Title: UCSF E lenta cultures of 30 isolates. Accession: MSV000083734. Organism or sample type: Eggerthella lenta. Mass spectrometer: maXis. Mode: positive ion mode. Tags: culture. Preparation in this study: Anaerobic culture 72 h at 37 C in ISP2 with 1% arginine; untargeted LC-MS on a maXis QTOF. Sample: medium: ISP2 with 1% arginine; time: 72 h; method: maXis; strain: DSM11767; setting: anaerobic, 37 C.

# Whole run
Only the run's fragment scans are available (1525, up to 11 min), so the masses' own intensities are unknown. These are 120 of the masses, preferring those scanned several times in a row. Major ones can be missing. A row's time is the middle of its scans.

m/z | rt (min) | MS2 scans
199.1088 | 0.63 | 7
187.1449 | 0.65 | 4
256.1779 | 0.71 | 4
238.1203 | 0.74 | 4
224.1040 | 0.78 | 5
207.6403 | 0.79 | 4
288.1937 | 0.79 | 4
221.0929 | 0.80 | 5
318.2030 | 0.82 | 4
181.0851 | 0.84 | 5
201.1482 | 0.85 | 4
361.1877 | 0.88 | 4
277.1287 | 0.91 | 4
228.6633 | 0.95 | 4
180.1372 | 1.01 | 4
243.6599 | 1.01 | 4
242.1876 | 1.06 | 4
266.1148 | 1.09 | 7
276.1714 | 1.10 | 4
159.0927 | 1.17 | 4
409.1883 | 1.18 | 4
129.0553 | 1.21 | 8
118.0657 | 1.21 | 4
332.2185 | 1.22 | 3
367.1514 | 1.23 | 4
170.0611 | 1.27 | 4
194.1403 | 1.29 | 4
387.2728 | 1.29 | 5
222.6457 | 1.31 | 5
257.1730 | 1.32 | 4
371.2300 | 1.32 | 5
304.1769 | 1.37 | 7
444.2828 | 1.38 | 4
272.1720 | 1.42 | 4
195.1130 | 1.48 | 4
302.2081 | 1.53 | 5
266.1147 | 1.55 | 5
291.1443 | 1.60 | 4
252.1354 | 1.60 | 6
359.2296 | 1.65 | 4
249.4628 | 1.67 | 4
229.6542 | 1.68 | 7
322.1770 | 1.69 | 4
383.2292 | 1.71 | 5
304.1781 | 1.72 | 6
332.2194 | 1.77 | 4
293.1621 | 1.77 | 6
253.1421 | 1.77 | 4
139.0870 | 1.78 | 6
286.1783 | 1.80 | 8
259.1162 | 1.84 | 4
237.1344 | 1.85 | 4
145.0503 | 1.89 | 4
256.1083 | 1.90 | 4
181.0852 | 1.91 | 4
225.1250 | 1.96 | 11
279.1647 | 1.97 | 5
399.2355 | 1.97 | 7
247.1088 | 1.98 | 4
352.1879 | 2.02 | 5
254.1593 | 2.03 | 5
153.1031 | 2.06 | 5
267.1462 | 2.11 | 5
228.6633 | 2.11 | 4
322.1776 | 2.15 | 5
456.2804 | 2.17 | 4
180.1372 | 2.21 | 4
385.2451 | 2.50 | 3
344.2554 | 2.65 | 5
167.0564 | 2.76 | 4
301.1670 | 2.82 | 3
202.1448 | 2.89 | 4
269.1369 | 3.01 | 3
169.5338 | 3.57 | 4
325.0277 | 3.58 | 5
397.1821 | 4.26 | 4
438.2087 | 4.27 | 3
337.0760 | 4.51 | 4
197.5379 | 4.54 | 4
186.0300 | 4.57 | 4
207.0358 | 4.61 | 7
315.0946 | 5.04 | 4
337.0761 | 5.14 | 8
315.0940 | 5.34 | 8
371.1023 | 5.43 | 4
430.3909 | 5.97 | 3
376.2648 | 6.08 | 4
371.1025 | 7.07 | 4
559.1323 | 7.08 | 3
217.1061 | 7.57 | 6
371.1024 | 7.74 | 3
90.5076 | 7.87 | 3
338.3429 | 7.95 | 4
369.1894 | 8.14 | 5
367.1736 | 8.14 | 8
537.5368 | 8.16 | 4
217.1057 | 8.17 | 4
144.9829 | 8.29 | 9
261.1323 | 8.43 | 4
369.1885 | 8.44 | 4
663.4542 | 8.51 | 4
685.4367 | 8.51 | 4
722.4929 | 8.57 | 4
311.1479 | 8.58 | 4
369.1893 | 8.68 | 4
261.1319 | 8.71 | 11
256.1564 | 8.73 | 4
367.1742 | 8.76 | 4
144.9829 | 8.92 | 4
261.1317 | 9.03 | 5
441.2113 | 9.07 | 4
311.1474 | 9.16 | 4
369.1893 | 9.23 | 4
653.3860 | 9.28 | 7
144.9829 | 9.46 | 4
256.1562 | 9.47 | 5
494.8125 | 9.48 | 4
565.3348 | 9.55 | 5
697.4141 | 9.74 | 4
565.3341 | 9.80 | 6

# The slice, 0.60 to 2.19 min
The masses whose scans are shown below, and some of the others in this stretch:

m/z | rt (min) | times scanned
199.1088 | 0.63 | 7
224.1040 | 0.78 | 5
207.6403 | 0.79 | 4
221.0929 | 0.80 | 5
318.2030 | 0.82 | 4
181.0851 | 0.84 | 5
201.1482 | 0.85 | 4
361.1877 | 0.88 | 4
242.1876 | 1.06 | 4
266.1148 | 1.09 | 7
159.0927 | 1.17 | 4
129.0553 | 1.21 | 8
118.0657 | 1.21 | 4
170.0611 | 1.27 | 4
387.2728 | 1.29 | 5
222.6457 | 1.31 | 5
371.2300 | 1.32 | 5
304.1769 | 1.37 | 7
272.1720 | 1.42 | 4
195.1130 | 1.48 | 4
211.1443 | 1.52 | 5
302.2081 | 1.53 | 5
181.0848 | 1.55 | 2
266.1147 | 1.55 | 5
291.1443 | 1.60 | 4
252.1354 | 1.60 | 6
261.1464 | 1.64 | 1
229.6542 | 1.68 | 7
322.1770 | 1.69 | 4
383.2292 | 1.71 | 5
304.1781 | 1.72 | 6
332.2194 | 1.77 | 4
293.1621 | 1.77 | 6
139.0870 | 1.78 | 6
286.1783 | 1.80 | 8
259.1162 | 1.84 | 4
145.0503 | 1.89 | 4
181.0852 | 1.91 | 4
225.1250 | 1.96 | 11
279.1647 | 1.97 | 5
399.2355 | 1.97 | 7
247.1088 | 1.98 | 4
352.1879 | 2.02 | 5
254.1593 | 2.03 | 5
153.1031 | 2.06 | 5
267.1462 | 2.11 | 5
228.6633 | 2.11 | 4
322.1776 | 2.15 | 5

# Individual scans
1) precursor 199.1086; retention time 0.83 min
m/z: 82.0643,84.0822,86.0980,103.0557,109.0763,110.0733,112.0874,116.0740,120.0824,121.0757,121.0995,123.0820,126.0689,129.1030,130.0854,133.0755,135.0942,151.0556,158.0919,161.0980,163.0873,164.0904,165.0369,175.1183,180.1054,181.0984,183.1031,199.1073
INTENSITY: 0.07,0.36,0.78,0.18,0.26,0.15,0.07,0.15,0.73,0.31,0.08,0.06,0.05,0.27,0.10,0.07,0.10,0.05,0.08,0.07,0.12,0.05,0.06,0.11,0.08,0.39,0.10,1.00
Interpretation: Composition C9H15N2O3+; not identified further. This scan alone may not settle the call.

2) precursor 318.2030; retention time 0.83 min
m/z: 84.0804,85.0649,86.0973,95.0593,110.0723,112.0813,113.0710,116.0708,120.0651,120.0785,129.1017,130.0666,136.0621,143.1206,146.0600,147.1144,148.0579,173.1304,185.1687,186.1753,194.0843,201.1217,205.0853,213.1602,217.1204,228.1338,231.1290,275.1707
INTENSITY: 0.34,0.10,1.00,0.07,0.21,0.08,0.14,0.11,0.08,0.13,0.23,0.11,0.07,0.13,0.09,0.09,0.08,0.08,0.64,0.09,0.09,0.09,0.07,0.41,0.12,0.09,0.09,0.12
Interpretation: Best ion formula, uncertain: C14H28N3O5+.
Chance of each structure for C14H27N3O5 [M+H]+: Val-Leu-Ser, CC(C)CC(NC(=O)C(N)C(C)C)C(=O)NC(CO)C(=O)O: 0.15; Leu-Val-Ser, CC(C)CC(N)C(=O)NC(C(=O)NC(CO)C(=O)O)C(C)C: 0.11; Val-Ile-Ser, CCC(C)C(NC(=O)C(N)C(C)C)C(=O)NC(CO)C(=O)O: 0.06; Ile-Val-Ser, CCC(C)C(N)C(=O)NC(C(=O)NC(CO)C(=O)O)C(C)C: 0.06; Ser-Leu-Val, CC(C)CC(NC(=O)C(N)CO)C(=O)NC(C(=O)O)C(C)C: 0.05; none of these: 0.57
Annotated peaks: 84.0804: C5H10N+; 85.0649: C5H9O+; 86.0973: C5H12N+; 110.0723: C5H8N3+; 113.0710: C5H9N2O+; 116.0708: C5H10NO2+; 120.0651: C4H10NO3+; 130.0666: C9H8N+; 146.0600: C9H8NO+; 147.1144: C6H15N2O2+; 213.1602: C11H21N2O2+; 217.1204: C9H17N2O4+; 228.1338: C10H18N3O3+ (C4H10O2 lost)

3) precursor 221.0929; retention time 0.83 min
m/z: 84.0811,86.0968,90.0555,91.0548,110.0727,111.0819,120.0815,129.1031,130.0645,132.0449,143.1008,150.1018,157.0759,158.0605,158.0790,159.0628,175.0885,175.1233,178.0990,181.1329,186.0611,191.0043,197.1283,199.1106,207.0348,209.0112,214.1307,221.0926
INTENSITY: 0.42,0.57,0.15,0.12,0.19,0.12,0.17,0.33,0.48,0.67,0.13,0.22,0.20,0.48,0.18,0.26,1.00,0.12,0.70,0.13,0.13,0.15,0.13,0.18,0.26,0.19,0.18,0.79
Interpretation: Composition C11H13N2O3+; not identified further. This scan alone may not settle the call.

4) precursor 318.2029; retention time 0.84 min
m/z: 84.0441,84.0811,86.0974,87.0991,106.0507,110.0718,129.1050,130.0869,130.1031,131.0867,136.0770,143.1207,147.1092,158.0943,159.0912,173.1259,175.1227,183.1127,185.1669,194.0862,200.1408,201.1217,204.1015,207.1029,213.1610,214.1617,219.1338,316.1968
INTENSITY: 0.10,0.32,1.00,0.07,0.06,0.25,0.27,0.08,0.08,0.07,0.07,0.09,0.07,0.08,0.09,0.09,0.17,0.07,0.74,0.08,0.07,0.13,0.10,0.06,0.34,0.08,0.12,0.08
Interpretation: Likely formula C14H27N3O5 ([M+H]+, ion C14H28N3O5+).
Chance of each structure for C14H27N3O5 [M+H]+: Val-Ile-Ser, CCC(C)C(NC(=O)C(N)C(C)C)C(=O)NC(CO)C(=O)O: 0.10; Leu-Val-Ser, CC(C)CC(N)C(=O)NC(C(=O)NC(CO)C(=O)O)C(C)C: 0.10; Val-Leu-Ser, CC(C)CC(NC(=O)C(N)C(C)C)C(=O)NC(CO)C(=O)O: 0.09; Ile-Ser-Val, CCC(C)C(N)C(=O)NC(CO)C(=O)NC(C(=O)O)C(C)C: 0.05; Ile-Val-Ser, CCC(C)C(N)C(=O)NC(C(=O)NC(CO)C(=O)O)C(C)C: 0.05; none of these: 0.61
Annotated peaks: 84.0441: C4H6NO+; 84.0811: C5H10N+; 86.0974: C5H12N+; 106.0507: C3H8NO3+; 110.0718: C5H8N3+; 130.0869: C6H12NO2+; 131.0867: C10H11+; 136.0770: C8H10NO+; 175.1227: C11H15N2+; 183.1127: C9H15N2O2+; 185.1669: C10H21N2O+; 200.1408: C9H18N3O2+; 204.1015: C12H14NO2+; 207.1029: C12H15O3+; 213.1610: C11H21N2O2+; 219.1338: C9H19N2O4+ (C5H9NO lost)

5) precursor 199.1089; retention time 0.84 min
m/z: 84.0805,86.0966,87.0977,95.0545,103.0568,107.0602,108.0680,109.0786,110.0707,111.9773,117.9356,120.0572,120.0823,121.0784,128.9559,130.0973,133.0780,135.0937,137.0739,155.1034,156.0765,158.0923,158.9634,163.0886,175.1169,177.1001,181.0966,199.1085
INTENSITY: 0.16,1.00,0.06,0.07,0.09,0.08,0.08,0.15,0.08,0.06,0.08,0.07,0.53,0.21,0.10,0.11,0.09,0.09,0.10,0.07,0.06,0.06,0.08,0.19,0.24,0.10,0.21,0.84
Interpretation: Likely formula C9H14N2O3 ([M+H]+, ion C9H15N2O3+). This scan alone may not settle the call.
Annotated peaks: 84.0805: C5H10N+; 86.0966: C5H12N+; 107.0602: C6H7N2+ (C3H8O3 lost); 120.0823: C8H10N+ (CH5NO3 lost); 199.1085: C9H15N2O3+ (precursor)

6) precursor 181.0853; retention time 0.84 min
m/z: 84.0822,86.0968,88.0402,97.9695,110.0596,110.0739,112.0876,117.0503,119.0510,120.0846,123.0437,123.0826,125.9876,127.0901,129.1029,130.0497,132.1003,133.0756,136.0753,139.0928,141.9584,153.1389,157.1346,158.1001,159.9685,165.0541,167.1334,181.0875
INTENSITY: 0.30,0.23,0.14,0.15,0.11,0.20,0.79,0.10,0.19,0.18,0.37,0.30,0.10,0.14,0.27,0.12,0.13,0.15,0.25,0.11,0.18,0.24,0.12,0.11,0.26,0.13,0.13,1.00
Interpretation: Formula: undetermined. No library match.

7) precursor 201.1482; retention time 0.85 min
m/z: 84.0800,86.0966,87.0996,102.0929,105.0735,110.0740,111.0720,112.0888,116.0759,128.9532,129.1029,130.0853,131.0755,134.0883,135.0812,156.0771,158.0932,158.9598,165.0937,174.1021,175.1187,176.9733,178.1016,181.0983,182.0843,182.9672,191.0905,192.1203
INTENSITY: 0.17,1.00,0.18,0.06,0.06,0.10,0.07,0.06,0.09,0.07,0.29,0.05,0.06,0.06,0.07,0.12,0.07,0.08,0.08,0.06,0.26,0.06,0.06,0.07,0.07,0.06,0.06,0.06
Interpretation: Formula: undetermined. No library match.

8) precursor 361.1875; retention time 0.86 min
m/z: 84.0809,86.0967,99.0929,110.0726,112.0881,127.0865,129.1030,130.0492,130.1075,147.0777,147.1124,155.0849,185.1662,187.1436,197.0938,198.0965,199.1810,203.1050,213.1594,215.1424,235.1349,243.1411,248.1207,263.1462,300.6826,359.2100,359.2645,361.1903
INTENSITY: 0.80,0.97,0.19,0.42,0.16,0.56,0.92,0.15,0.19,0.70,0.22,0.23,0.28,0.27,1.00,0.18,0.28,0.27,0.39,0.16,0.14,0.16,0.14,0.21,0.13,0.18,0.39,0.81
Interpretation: Small ions: 147.1124 C6H15N2O2+, 99.0929 C5H11N2+, 86.0967 C5H12N+, 84.0809 C5H10N+. Possible markers: 86.0967 (leucine or isoleucine immonium), 84.0809 (lysine or pipecolate immonium). Tentative formulas, best first: C18H25N4O4+ 0.17. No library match.

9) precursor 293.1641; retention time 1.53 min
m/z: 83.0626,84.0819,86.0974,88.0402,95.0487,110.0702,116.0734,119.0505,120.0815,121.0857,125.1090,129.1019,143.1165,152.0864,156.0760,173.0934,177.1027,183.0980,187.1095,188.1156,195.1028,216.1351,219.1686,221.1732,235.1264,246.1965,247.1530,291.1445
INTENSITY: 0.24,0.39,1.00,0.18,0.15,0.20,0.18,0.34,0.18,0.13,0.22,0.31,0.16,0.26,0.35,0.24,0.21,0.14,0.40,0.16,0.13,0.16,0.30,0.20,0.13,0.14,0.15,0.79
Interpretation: Small ions: 121.0857 C5H13O3+, 120.0815 C8H10N+, 88.0402 C3H6NO2+, 86.0974 C5H12N+, 84.0819 C5H10N+. Possible markers: 120.0815 (phenylalanine immonium), 86.0974 (leucine or isoleucine immonium), 84.0819 (lysine or pipecolate immonium). Formula: undetermined. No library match.

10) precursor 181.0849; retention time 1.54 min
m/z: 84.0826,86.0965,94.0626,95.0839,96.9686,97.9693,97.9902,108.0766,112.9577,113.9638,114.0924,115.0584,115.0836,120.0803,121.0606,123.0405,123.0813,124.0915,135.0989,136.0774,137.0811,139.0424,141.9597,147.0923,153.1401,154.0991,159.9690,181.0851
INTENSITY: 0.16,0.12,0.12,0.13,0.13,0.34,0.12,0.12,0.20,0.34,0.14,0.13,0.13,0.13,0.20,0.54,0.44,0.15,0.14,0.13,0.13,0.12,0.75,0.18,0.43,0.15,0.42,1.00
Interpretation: Precursor loses C3H2O3 to 95.0839. Small ions: 123.0813 C8H11O+, 114.0924 C6H12NO+. Formula: undetermined. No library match.

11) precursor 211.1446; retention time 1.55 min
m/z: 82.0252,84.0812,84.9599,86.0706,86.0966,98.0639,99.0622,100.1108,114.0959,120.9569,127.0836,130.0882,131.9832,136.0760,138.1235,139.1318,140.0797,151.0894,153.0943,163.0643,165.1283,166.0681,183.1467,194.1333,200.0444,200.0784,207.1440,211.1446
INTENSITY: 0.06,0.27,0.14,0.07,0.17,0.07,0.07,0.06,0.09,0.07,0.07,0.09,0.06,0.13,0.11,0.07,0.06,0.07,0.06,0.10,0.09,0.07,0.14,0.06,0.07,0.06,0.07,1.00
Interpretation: Composition C11H19N2O2+; not identified further.

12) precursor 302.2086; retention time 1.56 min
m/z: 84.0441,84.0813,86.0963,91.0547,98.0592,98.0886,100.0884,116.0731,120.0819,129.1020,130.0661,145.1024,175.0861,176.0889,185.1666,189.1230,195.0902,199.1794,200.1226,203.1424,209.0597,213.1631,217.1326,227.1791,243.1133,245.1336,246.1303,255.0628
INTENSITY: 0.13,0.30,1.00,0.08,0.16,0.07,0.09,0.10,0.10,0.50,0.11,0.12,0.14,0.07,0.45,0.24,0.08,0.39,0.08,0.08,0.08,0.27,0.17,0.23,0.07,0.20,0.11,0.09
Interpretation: Best ion formula, uncertain: C14H28N3O4+.
Chance of each structure for C14H27N3O4 [M+H]+: Ile-Gly-Ile, CCC(C)C(N)C(=O)NCC(=O)NC(C(=O)O)C(C)CC: 0.09; Leu-Ile-Gly, CCC(C)C(NC(=O)C(N)CC(C)C)C(=O)NCC(=O)O: 0.08; Leu-Val-Ala, CC(C)CC(N)C(=O)NC(C(=O)NC(C)C(=O)O)C(C)C: 0.07; Ile-Val-Ala, CCC(C)C(N)C(=O)NC(C(=O)NC(C)C(=O)O)C(C)C: 0.06; none of these: 0.70
Annotated peaks: 84.0441: C4H6NO+; 84.0813: C5H10N+; 86.0963: C5H12N+; 91.0547: C7H7+; 120.0819: C8H10N+; 129.1020: C6H13N2O+; 130.0661: C9H8N+; 145.1024: C11H13+; 185.1666: C10H21N2O+

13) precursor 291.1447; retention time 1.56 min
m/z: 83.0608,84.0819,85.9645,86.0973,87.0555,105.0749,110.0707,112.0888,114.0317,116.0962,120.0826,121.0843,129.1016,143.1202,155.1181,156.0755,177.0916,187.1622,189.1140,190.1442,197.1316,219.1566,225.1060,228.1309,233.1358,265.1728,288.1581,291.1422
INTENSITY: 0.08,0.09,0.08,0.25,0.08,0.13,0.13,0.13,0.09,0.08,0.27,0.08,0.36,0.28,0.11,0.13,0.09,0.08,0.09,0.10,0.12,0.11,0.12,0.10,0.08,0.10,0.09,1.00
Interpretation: Small ions: 87.0555 C3H7N2O+, 86.0973 C5H12N+, 84.0819 C5H10N+, 83.0608 C4H7N2+. Possible markers: 86.0973 (leucine or isoleucine immonium), 84.0819 (lysine or pipecolate immonium). Formula: undetermined. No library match.

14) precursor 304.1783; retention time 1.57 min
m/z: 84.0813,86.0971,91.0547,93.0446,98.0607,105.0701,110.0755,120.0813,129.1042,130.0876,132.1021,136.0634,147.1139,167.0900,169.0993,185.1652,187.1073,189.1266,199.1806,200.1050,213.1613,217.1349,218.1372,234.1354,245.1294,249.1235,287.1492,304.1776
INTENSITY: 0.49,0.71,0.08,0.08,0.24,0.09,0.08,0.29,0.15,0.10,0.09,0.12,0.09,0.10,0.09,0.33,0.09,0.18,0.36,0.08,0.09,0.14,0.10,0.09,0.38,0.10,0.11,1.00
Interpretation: [M+H]+ of C15H21N5O2; a weak lead is N=C(N)NCCCC1NC(=O)C(Cc2ccccc2)NC1=O or something close to it. This scan alone may not settle the call.
Annotated peaks: 84.0813: C5H10N+; 86.0971: C5H12N+; 91.0547: C7H7+; 93.0446: C5H5N2+; 98.0607: C5H8NO+; 105.0701: C8H9+; 120.0813: C8H10N+; 130.0876: C6H12NO2+; 132.1021: C6H14NO2+; 136.0634: C7H8N2O+•; 147.1139: C6H15N2O2+; 189.1266: C11H15N3+•; 217.1349: C13H17N2O+ (C2H5N3O lost); 234.1354: C11H16N5O+ (C4H6O lost); 245.1294: C14H17N2O2+ (CH5N3 lost); 249.1235: C11H15N5O2+•; 304.1776: C15H22N5O2+ (precursor)

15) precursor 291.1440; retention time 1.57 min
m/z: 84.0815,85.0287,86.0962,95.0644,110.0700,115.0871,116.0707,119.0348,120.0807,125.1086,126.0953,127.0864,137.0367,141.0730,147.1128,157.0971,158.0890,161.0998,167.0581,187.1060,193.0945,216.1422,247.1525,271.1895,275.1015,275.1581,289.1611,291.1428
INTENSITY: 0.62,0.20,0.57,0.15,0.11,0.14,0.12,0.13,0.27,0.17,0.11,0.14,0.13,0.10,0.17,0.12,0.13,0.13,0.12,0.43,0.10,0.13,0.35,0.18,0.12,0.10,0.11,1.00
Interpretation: Small ions: 147.1128 C6H15N2O2+, 125.1086 C7H13N2+, 120.0807 C8H10N+, 116.0707 C5H10NO2+, 115.0871 C5H11N2O+, 86.0962 C5H12N+, 85.0287 C4H5O2+, 84.0815 C5H10N+. Possible markers: 120.0807 (phenylalanine immonium), 86.0962 (leucine or isoleucine immonium), 84.0815 (lysine or pipecolate immonium). Formula: undetermined. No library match.

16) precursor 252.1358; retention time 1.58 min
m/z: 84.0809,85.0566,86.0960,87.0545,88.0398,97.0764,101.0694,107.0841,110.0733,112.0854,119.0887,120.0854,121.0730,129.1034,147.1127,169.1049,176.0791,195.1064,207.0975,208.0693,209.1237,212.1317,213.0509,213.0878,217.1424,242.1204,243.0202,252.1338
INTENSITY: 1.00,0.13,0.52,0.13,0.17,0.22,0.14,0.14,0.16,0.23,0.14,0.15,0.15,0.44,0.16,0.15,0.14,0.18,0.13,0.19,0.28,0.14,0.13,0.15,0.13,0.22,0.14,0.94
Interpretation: Small ions: 147.1127 C6H15N2O2+, 129.1034 C6H13N2O+, 97.0764 C5H9N2+, 88.0398 C3H6NO2+, 86.0960 C5H12N+, 84.0809 C5H10N+. Possible markers: 86.0960 (leucine or isoleucine immonium), 84.0809 (lysine or pipecolate immonium). Formula: undetermined. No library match.

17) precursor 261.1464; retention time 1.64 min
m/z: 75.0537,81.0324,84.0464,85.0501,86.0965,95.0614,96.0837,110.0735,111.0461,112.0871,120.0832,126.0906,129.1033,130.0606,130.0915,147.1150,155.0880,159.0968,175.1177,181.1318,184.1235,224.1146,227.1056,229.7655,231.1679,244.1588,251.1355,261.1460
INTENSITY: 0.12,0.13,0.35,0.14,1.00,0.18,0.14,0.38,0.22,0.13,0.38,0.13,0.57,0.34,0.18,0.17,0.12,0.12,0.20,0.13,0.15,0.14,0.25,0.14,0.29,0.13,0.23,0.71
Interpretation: Best ion formula, uncertain: C11H21N2O5+. This scan alone may not settle the call. Much of the strong signal is not assigned to this ion.

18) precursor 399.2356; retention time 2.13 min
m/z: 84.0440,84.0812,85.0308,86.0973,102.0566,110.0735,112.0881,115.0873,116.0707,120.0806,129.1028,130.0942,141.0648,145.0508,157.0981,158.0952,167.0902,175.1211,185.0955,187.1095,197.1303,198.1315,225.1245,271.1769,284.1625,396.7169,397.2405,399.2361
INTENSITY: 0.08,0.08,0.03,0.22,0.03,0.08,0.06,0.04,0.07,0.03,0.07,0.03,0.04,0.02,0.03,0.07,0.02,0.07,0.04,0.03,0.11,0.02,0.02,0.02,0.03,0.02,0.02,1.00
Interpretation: Likely formula C17H30N6O5 ([M+H]+, ion C17H31N6O5+). Class: Polypeptides.
Chance of each structure for C17H30N6O5 [M+H]+: CC(C)CC(NC(=O)C1CCC(=O)N1)C(=O)NC(CCCN=C(N)N)C(=O)O: 0.13; Pyroglutamylisoleucylarginine, CCC(C)C(NC(=O)C1CCC(=O)N1)C(=O)NC(CCCN=C(N)N)C(=O)O: 0.08; none of these: 0.79
Annotated peaks: 84.0440: C4H6NO+; 84.0812: C5H10N+; 86.0973: C5H12N+; 112.0881: C5H10N3+; 115.0873: C5H11N2O+; 116.0707: C5H10NO2+; 120.0806: C8H10N+; 129.1028: C6H13N2O+; 157.0981: C7H13N2O2+; 185.0955: C11H11N3+•; 187.1095: C8H15N2O3+; 197.1303: C10H17N2O2+; 225.1245: C11H17N2O3+; 271.1769: C12H23N4O3+; 284.1625: C13H22N3O4+; 399.2361: C17H31N6O5+ (precursor)

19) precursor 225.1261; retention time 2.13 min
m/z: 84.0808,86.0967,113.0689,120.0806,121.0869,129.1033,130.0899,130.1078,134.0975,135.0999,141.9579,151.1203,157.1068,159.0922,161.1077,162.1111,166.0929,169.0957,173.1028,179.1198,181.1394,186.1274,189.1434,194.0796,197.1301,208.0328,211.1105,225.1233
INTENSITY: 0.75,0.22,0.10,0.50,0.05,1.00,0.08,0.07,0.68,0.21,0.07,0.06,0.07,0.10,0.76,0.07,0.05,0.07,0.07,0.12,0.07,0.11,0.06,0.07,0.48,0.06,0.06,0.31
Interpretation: Likely formula C11H16N2O3 ([M+H]+, ion C11H17N2O3+). Class: Carboxylic acids and derivatives.
Annotated peaks: 84.0808: C5H10N+; 86.0967: C5H12N+; 120.0806: C8H10N+; 129.1033: C6H13N2O+ (C5H4O2 lost); 134.0975: C9H12N+ (C2H5NO3 lost); 159.0922: C10H11N2+; 161.1077: C10H13N2+ (CH2O2 + H2O lost); 179.1198: C10H15N2O+ (CH2O2 lost); 197.1301: C10H17N2O2+ (CO lost); 225.1233: C11H17N2O3+ (precursor)

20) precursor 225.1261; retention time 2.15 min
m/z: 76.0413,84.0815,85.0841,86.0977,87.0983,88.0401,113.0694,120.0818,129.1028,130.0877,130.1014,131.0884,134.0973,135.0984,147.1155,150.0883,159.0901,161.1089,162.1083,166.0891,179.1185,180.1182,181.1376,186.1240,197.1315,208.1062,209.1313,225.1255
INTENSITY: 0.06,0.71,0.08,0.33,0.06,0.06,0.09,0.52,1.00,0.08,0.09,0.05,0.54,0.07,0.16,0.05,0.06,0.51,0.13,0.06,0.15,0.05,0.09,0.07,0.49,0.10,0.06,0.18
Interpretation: Likely formula C11H16N2O3 ([M+H]+, ion C11H17N2O3+). Class: Carboxylic acids and derivatives.
Annotated peaks: 84.0815: C5H10N+; 86.0977: C5H12N+; 88.0401: C3H6NO2+; 120.0818: C8H10N+; 129.1028: C6H13N2O+ (C5H4O2 lost); 130.0877: C6H12NO2+ (C5H5NO lost); 134.0973: C9H12N+ (C2H5NO3 lost); 161.1089: C10H13N2+ (CH2O2 + H2O lost); 179.1185: C10H15N2O+ (CH2O2 lost); 225.1255: C11H17N2O3+ (precursor)

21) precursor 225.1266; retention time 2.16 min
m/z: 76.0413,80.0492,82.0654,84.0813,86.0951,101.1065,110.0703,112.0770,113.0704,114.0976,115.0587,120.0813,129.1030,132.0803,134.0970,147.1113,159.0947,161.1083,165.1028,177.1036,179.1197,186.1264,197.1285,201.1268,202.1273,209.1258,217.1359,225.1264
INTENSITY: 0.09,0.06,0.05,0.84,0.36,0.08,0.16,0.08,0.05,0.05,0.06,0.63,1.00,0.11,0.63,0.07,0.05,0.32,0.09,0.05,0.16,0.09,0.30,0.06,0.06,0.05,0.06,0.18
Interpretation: Likely formula C11H16N2O3 ([M+H]+, ion C11H17N2O3+).
Annotated peaks: 80.0492: C5H6N+; 82.0654: C5H8N+; 84.0813: C5H10N+; 112.0770: C6H10NO+; 113.0704: C5H9N2O+; 120.0813: C8H10N+; 129.1030: C6H13N2O+ (C5H4O2 lost); 134.0970: C9H12N+ (C2H5NO3 lost); 161.1083: C10H13N2+ (CH2O2 + H2O lost); 165.1028: C9H13N2O+ (C2H4O2 lost); 177.1036: C10H13N2O+ (CH4O2 lost); 179.1197: C10H15N2O+ (CH2O2 lost); 197.1285: C10H17N2O2+ (CO lost); 225.1264: C11H17N2O3+ (precursor)

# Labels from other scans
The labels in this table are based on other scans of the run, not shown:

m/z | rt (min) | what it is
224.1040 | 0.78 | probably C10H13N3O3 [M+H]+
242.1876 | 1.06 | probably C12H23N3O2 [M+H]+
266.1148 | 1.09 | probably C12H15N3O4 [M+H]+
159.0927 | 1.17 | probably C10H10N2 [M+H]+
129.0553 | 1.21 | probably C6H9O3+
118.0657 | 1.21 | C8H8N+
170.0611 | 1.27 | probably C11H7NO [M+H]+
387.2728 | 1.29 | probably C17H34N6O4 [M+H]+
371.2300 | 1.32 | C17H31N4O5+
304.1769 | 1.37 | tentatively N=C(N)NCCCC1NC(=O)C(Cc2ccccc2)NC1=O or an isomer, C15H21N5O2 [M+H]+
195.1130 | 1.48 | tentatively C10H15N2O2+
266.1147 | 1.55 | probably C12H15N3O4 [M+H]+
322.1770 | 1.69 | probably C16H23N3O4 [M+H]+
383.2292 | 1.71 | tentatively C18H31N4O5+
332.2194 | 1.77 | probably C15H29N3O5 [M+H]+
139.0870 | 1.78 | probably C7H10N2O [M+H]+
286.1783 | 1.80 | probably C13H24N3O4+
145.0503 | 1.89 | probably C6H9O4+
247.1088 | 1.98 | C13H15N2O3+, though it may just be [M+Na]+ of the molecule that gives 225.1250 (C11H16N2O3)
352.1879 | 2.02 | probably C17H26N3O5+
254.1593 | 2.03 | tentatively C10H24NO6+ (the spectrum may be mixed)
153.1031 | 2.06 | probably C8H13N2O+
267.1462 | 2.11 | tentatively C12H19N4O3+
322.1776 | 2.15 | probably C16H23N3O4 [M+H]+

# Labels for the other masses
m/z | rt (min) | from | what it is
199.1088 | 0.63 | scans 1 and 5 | probably C9H14N2O3 [M+H]+
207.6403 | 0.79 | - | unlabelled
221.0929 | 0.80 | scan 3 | probably C11H13N2O3+
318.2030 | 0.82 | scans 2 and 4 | probably C14H27N3O5 [M+H]+
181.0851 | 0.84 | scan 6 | unlabelled
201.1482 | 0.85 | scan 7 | unlabelled
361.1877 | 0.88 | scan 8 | unlabelled
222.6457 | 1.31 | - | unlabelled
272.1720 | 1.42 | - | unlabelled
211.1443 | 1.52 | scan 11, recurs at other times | probably C11H19N2O2+ (perhaps background, or a peak's tail)
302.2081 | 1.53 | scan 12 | tentatively C14H28N3O4+
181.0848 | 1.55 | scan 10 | unlabelled
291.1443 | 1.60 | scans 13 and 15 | unlabelled
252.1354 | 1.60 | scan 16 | unlabelled
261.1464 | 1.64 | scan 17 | tentatively C11H21N2O5+ (the spectrum may be mixed)
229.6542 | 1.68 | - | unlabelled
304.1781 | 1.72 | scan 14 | tentatively N=C(N)NCCCC1NC(=O)C(Cc2ccccc2)NC1=O or an isomer, C15H21N5O2 [M+H]+
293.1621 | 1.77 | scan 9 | unlabelled
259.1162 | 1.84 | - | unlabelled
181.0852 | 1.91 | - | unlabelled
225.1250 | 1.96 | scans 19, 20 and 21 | probably C11H16N2O3 [M+H]+
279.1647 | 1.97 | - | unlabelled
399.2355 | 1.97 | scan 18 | probably C17H30N6O5 [M+H]+
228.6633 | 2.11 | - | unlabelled